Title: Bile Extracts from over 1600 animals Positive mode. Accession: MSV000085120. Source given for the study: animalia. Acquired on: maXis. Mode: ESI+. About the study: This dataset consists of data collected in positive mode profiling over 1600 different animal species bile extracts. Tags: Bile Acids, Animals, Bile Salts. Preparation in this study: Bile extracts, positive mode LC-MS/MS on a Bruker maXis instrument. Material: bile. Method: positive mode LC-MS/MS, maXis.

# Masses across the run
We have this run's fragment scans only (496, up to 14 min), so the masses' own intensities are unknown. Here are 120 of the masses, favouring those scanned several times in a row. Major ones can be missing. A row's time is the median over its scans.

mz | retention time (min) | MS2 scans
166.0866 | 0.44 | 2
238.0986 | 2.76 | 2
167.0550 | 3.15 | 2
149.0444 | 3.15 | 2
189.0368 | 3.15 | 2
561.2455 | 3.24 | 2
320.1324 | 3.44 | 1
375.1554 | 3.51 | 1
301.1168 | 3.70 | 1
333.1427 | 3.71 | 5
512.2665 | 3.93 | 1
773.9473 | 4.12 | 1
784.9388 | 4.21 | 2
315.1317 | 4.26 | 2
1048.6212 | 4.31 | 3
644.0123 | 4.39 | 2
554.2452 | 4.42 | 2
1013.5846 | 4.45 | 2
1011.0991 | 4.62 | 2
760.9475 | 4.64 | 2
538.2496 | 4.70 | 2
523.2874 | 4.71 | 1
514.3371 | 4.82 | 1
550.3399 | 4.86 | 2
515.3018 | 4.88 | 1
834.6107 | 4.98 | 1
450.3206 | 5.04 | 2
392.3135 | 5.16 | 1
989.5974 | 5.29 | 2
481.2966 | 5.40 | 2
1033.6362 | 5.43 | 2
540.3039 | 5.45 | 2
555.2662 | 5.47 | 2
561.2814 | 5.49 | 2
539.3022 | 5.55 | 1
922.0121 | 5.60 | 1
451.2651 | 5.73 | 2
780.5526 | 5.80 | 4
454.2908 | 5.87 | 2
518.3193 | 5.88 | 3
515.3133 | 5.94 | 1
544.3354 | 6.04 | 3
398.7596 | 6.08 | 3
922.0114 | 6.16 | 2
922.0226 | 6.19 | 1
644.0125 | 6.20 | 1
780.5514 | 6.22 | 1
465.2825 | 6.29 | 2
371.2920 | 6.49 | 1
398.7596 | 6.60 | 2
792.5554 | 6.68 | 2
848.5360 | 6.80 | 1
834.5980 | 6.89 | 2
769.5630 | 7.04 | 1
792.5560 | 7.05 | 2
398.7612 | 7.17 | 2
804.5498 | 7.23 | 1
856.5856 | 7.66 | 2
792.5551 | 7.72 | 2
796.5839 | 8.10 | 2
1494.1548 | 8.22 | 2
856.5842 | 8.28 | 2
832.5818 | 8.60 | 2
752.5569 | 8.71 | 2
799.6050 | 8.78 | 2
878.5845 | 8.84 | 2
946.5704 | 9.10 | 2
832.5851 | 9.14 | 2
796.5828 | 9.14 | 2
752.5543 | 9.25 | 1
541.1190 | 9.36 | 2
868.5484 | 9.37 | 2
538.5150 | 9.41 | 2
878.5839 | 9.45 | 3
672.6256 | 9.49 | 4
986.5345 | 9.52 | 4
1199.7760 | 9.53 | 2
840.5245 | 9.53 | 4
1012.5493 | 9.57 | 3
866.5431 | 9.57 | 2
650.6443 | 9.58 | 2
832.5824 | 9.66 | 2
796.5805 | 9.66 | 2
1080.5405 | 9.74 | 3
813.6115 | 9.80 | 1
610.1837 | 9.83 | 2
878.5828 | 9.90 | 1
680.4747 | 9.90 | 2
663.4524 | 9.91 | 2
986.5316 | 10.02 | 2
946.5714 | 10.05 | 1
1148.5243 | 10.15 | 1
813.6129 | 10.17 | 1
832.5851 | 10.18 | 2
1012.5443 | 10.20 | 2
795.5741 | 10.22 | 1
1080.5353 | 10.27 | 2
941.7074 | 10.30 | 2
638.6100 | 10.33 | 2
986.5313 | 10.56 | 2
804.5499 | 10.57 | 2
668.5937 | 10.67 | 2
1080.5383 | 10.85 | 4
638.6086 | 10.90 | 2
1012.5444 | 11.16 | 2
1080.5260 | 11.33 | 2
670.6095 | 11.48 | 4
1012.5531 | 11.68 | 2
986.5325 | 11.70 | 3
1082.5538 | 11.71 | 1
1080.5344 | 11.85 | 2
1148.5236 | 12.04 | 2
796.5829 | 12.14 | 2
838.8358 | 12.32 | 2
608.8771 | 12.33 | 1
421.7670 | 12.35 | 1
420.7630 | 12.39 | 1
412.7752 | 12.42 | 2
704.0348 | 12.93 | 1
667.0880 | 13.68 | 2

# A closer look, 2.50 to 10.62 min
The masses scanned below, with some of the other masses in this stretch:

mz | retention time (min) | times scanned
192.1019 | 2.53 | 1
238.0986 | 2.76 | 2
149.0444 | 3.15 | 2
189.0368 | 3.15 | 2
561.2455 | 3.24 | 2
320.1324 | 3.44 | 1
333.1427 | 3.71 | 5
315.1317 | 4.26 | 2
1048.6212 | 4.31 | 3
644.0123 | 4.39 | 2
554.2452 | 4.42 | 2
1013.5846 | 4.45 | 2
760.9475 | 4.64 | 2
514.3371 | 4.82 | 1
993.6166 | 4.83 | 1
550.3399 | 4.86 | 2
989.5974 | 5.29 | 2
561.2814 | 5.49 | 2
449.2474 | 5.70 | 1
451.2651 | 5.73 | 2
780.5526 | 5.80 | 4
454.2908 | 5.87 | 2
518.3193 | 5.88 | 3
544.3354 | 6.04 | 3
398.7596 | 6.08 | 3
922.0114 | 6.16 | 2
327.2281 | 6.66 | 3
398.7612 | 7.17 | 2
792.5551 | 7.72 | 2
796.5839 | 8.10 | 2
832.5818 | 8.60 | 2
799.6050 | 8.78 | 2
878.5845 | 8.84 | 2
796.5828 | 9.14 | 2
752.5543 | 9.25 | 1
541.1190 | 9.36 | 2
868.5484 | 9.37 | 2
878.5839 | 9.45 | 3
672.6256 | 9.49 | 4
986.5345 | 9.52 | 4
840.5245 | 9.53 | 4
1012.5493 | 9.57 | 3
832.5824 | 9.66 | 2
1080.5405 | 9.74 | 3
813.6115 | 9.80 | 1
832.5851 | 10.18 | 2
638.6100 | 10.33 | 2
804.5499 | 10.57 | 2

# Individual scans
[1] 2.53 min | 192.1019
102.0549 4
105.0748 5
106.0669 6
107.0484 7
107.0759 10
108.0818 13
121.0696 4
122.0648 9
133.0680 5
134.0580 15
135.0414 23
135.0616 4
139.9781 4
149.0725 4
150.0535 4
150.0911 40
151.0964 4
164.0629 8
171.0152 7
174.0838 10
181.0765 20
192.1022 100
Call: Neutral losses: C2H2O to 150.0911. Low-mass fragments fit 108.0818 C7H10N+. Formula: undetermined. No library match.

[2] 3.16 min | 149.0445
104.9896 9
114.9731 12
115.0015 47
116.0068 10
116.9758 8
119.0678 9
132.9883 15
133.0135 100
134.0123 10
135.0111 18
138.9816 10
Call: Tentative composition C4H6N4NaO+. This scan alone may not settle the call.

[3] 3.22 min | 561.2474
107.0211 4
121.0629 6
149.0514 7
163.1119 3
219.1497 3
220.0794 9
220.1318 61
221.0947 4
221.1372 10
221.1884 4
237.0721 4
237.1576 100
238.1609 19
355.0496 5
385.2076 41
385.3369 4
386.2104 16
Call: Ranked ion formulas (unconfirmed): C21H41N2O15+, score 0.14. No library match.

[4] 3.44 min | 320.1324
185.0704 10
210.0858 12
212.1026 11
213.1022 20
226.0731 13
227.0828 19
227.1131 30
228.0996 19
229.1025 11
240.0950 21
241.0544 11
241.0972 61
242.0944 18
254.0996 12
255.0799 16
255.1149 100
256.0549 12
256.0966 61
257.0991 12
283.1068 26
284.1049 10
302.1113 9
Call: C16H19N2O5+; most likely C16H18N2O5 as [M+H]+. No structure assigned. What was isolated is the M+1 isotope of that ion.

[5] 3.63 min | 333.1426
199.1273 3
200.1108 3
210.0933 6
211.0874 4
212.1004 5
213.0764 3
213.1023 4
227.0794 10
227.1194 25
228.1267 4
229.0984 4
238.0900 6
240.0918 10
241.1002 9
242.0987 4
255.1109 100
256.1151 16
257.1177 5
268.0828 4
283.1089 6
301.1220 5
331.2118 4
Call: C17H21N2O5+; most likely C17H20N2O5 as [M+H]+. No structure assigned.
Annotated peaks: 211.0874 C13H11N2O+ | 227.0794 C13H11N2O2+ | 227.1194 C14H15N2O+ | 229.0984 C13H13N2O2+ | 255.1109 C15H15N2O2+ loss of C2H6O3 | 283.1089 C16H15N2O3+

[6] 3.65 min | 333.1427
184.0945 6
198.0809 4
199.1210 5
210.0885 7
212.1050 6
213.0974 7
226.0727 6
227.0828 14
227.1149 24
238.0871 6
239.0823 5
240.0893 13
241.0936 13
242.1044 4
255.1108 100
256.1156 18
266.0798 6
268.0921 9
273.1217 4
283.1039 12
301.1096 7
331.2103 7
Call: C17H21N2O5+; most likely C17H20N2O5 as [M+H]+. No structure assigned.
Annotated peaks: 184.0945 C9H14NO3+ | 199.1210 C13H15N2+ | 212.1050 C14H14NO+ | 227.0828 C13H11N2O2+ | 238.0871 C15H12NO2+ | 239.0823 C14H11N2O2+ | 255.1108 C15H15N2O2+ loss of C2H6O3 | 266.0798 C16H12NO3+ | 273.1217 C15H17N2O3+ loss of C2H4O2 | 283.1039 C16H15N2O3+

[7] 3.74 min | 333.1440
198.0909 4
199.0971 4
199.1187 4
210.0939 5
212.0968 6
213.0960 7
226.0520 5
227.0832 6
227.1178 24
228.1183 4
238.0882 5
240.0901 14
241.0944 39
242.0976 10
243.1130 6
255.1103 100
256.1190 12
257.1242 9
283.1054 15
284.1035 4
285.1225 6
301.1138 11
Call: C17H21N2O5+; most likely C17H20N2O5 as [M+H]+. No structure assigned.
Annotated peaks: 198.0909 C13H12NO+ | 199.0971 C10H15O4+ | 227.0832 C13H11N2O2+ | 227.1178 C14H15N2O+ | 238.0882 C15H12NO2+ | 243.1130 C14H15N2O2+ loss of C3H6O3 | 255.1103 C15H15N2O2+ loss of C2H6O3 | 256.1190 C12H18NO5+ loss of C5H3N | 283.1054 C16H15N2O3+ | 285.1225 C16H17N2O3+ loss of CH4O2

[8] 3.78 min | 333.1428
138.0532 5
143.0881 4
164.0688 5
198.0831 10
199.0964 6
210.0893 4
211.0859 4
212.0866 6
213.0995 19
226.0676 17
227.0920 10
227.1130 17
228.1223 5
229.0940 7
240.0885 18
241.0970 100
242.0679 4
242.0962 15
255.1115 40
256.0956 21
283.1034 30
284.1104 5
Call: C17H21N2O5+; most likely C17H20N2O5 as [M+H]+. No structure assigned.
Annotated peaks: 138.0532 C7H8NO2+ | 164.0688 C9H10NO2+ | 199.0964 C10H15O4+ | 210.0893 C14H12NO+ | 211.0859 C13H11N2O+ | 227.0920 C11H15O5+ | 228.1223 C11H18NO4+ | 241.0970 C14H13N2O2+ loss of C3H8O3 | 255.1115 C15H15N2O2+ loss of C2H6O3 | 256.0956 C15H14NO3+ loss of C2H7NO2

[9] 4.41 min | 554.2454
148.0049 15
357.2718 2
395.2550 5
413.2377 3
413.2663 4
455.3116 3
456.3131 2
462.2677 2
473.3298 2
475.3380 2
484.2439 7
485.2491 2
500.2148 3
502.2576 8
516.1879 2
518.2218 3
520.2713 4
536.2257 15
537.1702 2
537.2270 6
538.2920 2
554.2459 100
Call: Tentative composition C29H36N3O8+. This scan alone may not settle the call.

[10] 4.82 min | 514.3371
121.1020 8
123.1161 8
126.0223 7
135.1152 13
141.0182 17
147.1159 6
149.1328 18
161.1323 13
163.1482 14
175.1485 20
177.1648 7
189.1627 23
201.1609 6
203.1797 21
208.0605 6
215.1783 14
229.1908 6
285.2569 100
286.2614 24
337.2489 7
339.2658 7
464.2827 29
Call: [M+NH4]+ of C27H44O8; a weak lead is Pregnanediol glucuronide, CC(O)C1CCC2C3CCC4CC(OC5OC(C(=O)O)C(O)C(O)C5O)CCC4(C)C3CCC12C or something close to it. Likely class: Steroids and steroid derivatives.
Annotated peaks: 121.1020 C9H13+ | 123.1161 C9H15+ | 135.1152 C10H15+ | 141.0182 C6H5O4+ | 147.1159 C11H15+ | 149.1328 C11H17+ | 161.1323 C12H17+ | 163.1482 C12H19+ | 175.1485 C13H19+ | 177.1648 C13H21+ | 189.1627 C14H21+ | 201.1609 C15H21+ | 203.1797 C15H23+ | 208.0605 C10H10NO4+ | 215.1783 C16H23+ | 285.2569 C21H33+ | 337.2489 C24H33O+ | 339.2658 C24H35O+

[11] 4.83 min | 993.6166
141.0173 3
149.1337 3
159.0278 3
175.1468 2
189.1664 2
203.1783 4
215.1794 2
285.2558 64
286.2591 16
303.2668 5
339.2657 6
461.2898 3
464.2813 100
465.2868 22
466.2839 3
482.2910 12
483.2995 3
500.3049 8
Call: Appears at about the same time as scan 10, and the two masses fit one molecule, C27H44O8, as [M+NH4]+ there and [2M+H]+ here. The ion is then C54H89O16+.

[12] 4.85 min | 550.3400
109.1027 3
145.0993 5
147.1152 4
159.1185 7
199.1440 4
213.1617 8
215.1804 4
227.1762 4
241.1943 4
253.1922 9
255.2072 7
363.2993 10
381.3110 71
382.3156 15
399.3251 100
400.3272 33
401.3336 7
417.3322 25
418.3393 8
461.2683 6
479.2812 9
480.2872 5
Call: Likely CC(CCCC(C)(O)COS(=O)(=O)O)C1CCC2C3C(O)CC4CC(O)CCC4(C)C3CC(O)C12C or a close isomer (C27H48O8S, [M+NH4]+).

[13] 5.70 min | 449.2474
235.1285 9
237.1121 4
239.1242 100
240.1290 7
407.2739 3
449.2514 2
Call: Ranked ion formulas (unconfirmed): C20H37N2O9+, score 0.16. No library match.

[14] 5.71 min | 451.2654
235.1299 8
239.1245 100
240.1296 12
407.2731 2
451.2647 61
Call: C23H40NaO7+; most likely C23H40O7 as [M+Na]+. No structure assigned. Likely class: Carboxylic acids and derivatives. This ion alone may not settle the call.

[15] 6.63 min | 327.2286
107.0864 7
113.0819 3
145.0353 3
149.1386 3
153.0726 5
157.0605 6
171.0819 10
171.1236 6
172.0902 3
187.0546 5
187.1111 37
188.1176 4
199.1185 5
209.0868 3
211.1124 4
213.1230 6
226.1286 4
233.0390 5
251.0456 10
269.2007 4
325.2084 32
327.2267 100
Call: The ion is C20H32NaO2+. This ion alone may not settle the call.

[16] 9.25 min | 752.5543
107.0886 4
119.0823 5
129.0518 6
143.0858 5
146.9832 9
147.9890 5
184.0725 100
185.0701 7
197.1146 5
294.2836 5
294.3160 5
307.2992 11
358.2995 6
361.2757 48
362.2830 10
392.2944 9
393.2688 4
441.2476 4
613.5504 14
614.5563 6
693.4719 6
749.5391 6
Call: Tentative composition C43H79NO7P+.
Annotated peaks: 143.0858 C11H11+ | 184.0725 C5H15NO4P+ | 197.1146 C11H17O3+ | 294.3160 C20H40N+ | 307.2992 C21H39O+

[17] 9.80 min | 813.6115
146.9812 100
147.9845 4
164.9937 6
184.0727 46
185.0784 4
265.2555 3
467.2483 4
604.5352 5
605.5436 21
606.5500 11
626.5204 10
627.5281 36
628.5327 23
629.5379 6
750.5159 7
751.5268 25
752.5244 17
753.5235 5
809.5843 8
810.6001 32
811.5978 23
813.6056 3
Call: Tentative composition C45H86N2O8P+. This ion alone may not settle the call.

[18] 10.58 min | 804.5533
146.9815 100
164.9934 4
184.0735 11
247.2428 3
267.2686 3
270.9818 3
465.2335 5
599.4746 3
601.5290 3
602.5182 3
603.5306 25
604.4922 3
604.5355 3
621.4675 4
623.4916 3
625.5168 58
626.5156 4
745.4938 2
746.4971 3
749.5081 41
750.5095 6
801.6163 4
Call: Tentative composition C44H80NNaO8P+.

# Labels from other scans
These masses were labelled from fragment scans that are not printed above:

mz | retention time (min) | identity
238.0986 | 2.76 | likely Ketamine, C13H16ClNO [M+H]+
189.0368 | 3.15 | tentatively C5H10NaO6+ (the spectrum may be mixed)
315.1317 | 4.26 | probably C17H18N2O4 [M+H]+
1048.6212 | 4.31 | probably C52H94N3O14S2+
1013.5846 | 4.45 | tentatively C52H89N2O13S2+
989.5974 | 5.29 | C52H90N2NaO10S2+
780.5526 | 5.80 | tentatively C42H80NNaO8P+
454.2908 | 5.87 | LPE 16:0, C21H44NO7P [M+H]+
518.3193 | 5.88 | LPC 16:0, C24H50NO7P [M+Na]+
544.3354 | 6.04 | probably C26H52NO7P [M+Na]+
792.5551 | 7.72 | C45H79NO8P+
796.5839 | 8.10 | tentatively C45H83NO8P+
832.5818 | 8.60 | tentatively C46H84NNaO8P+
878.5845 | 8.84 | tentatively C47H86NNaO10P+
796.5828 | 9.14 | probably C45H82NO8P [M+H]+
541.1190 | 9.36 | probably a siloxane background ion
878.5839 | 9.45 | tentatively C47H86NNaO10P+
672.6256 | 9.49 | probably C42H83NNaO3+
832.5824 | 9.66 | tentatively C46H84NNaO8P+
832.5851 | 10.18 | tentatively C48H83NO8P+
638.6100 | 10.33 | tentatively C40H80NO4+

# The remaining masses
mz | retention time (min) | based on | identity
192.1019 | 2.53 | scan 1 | unknown
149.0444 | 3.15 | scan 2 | tentatively C4H6N4NaO+
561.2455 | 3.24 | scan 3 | unknown
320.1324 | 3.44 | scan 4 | perhaps an isotope peak of C16H19N2O5+
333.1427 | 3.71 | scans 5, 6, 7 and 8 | probably C17H20N2O5 [M+H]+
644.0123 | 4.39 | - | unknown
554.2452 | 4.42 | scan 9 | tentatively C29H36N3O8+
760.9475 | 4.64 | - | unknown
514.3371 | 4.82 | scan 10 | tentatively Pregnanediol glucuronide or an isomer, C27H44O8 [M+NH4]+
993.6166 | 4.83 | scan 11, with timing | probably [2M+H]+ of the molecule that gives 514.3371 (tentatively Pregnanediol glucuronide or an isomer)
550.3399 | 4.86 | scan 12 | likely CC(CCCC(C)(O)COS(=O)(=O)O)C1CCC2C3C(O)CC4CC(O)CCC4(C)C3CC(O)C12C or an isomer, C27H48O8S [M+NH4]+
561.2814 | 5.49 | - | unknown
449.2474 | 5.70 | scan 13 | unknown
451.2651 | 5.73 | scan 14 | probably C23H40O7 [M+Na]+
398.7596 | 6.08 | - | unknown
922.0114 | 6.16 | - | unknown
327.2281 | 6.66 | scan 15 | probably C20H32NaO2+
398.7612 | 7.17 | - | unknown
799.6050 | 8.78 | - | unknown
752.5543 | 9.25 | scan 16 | tentatively C43H79NO7P+
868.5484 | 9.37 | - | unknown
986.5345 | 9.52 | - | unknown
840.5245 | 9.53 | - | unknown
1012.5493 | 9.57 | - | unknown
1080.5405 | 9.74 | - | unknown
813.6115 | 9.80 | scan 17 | tentatively C45H86N2O8P+
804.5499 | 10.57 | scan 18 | tentatively C44H80NNaO8P+

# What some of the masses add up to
- At 4.82 min, 2 masses probably come from one molecule, tentatively Pregnanediol glucuronide or an isomer (C27H44O8): 514.3371 [M+NH4]+ and 993.6166 [2M+H]+.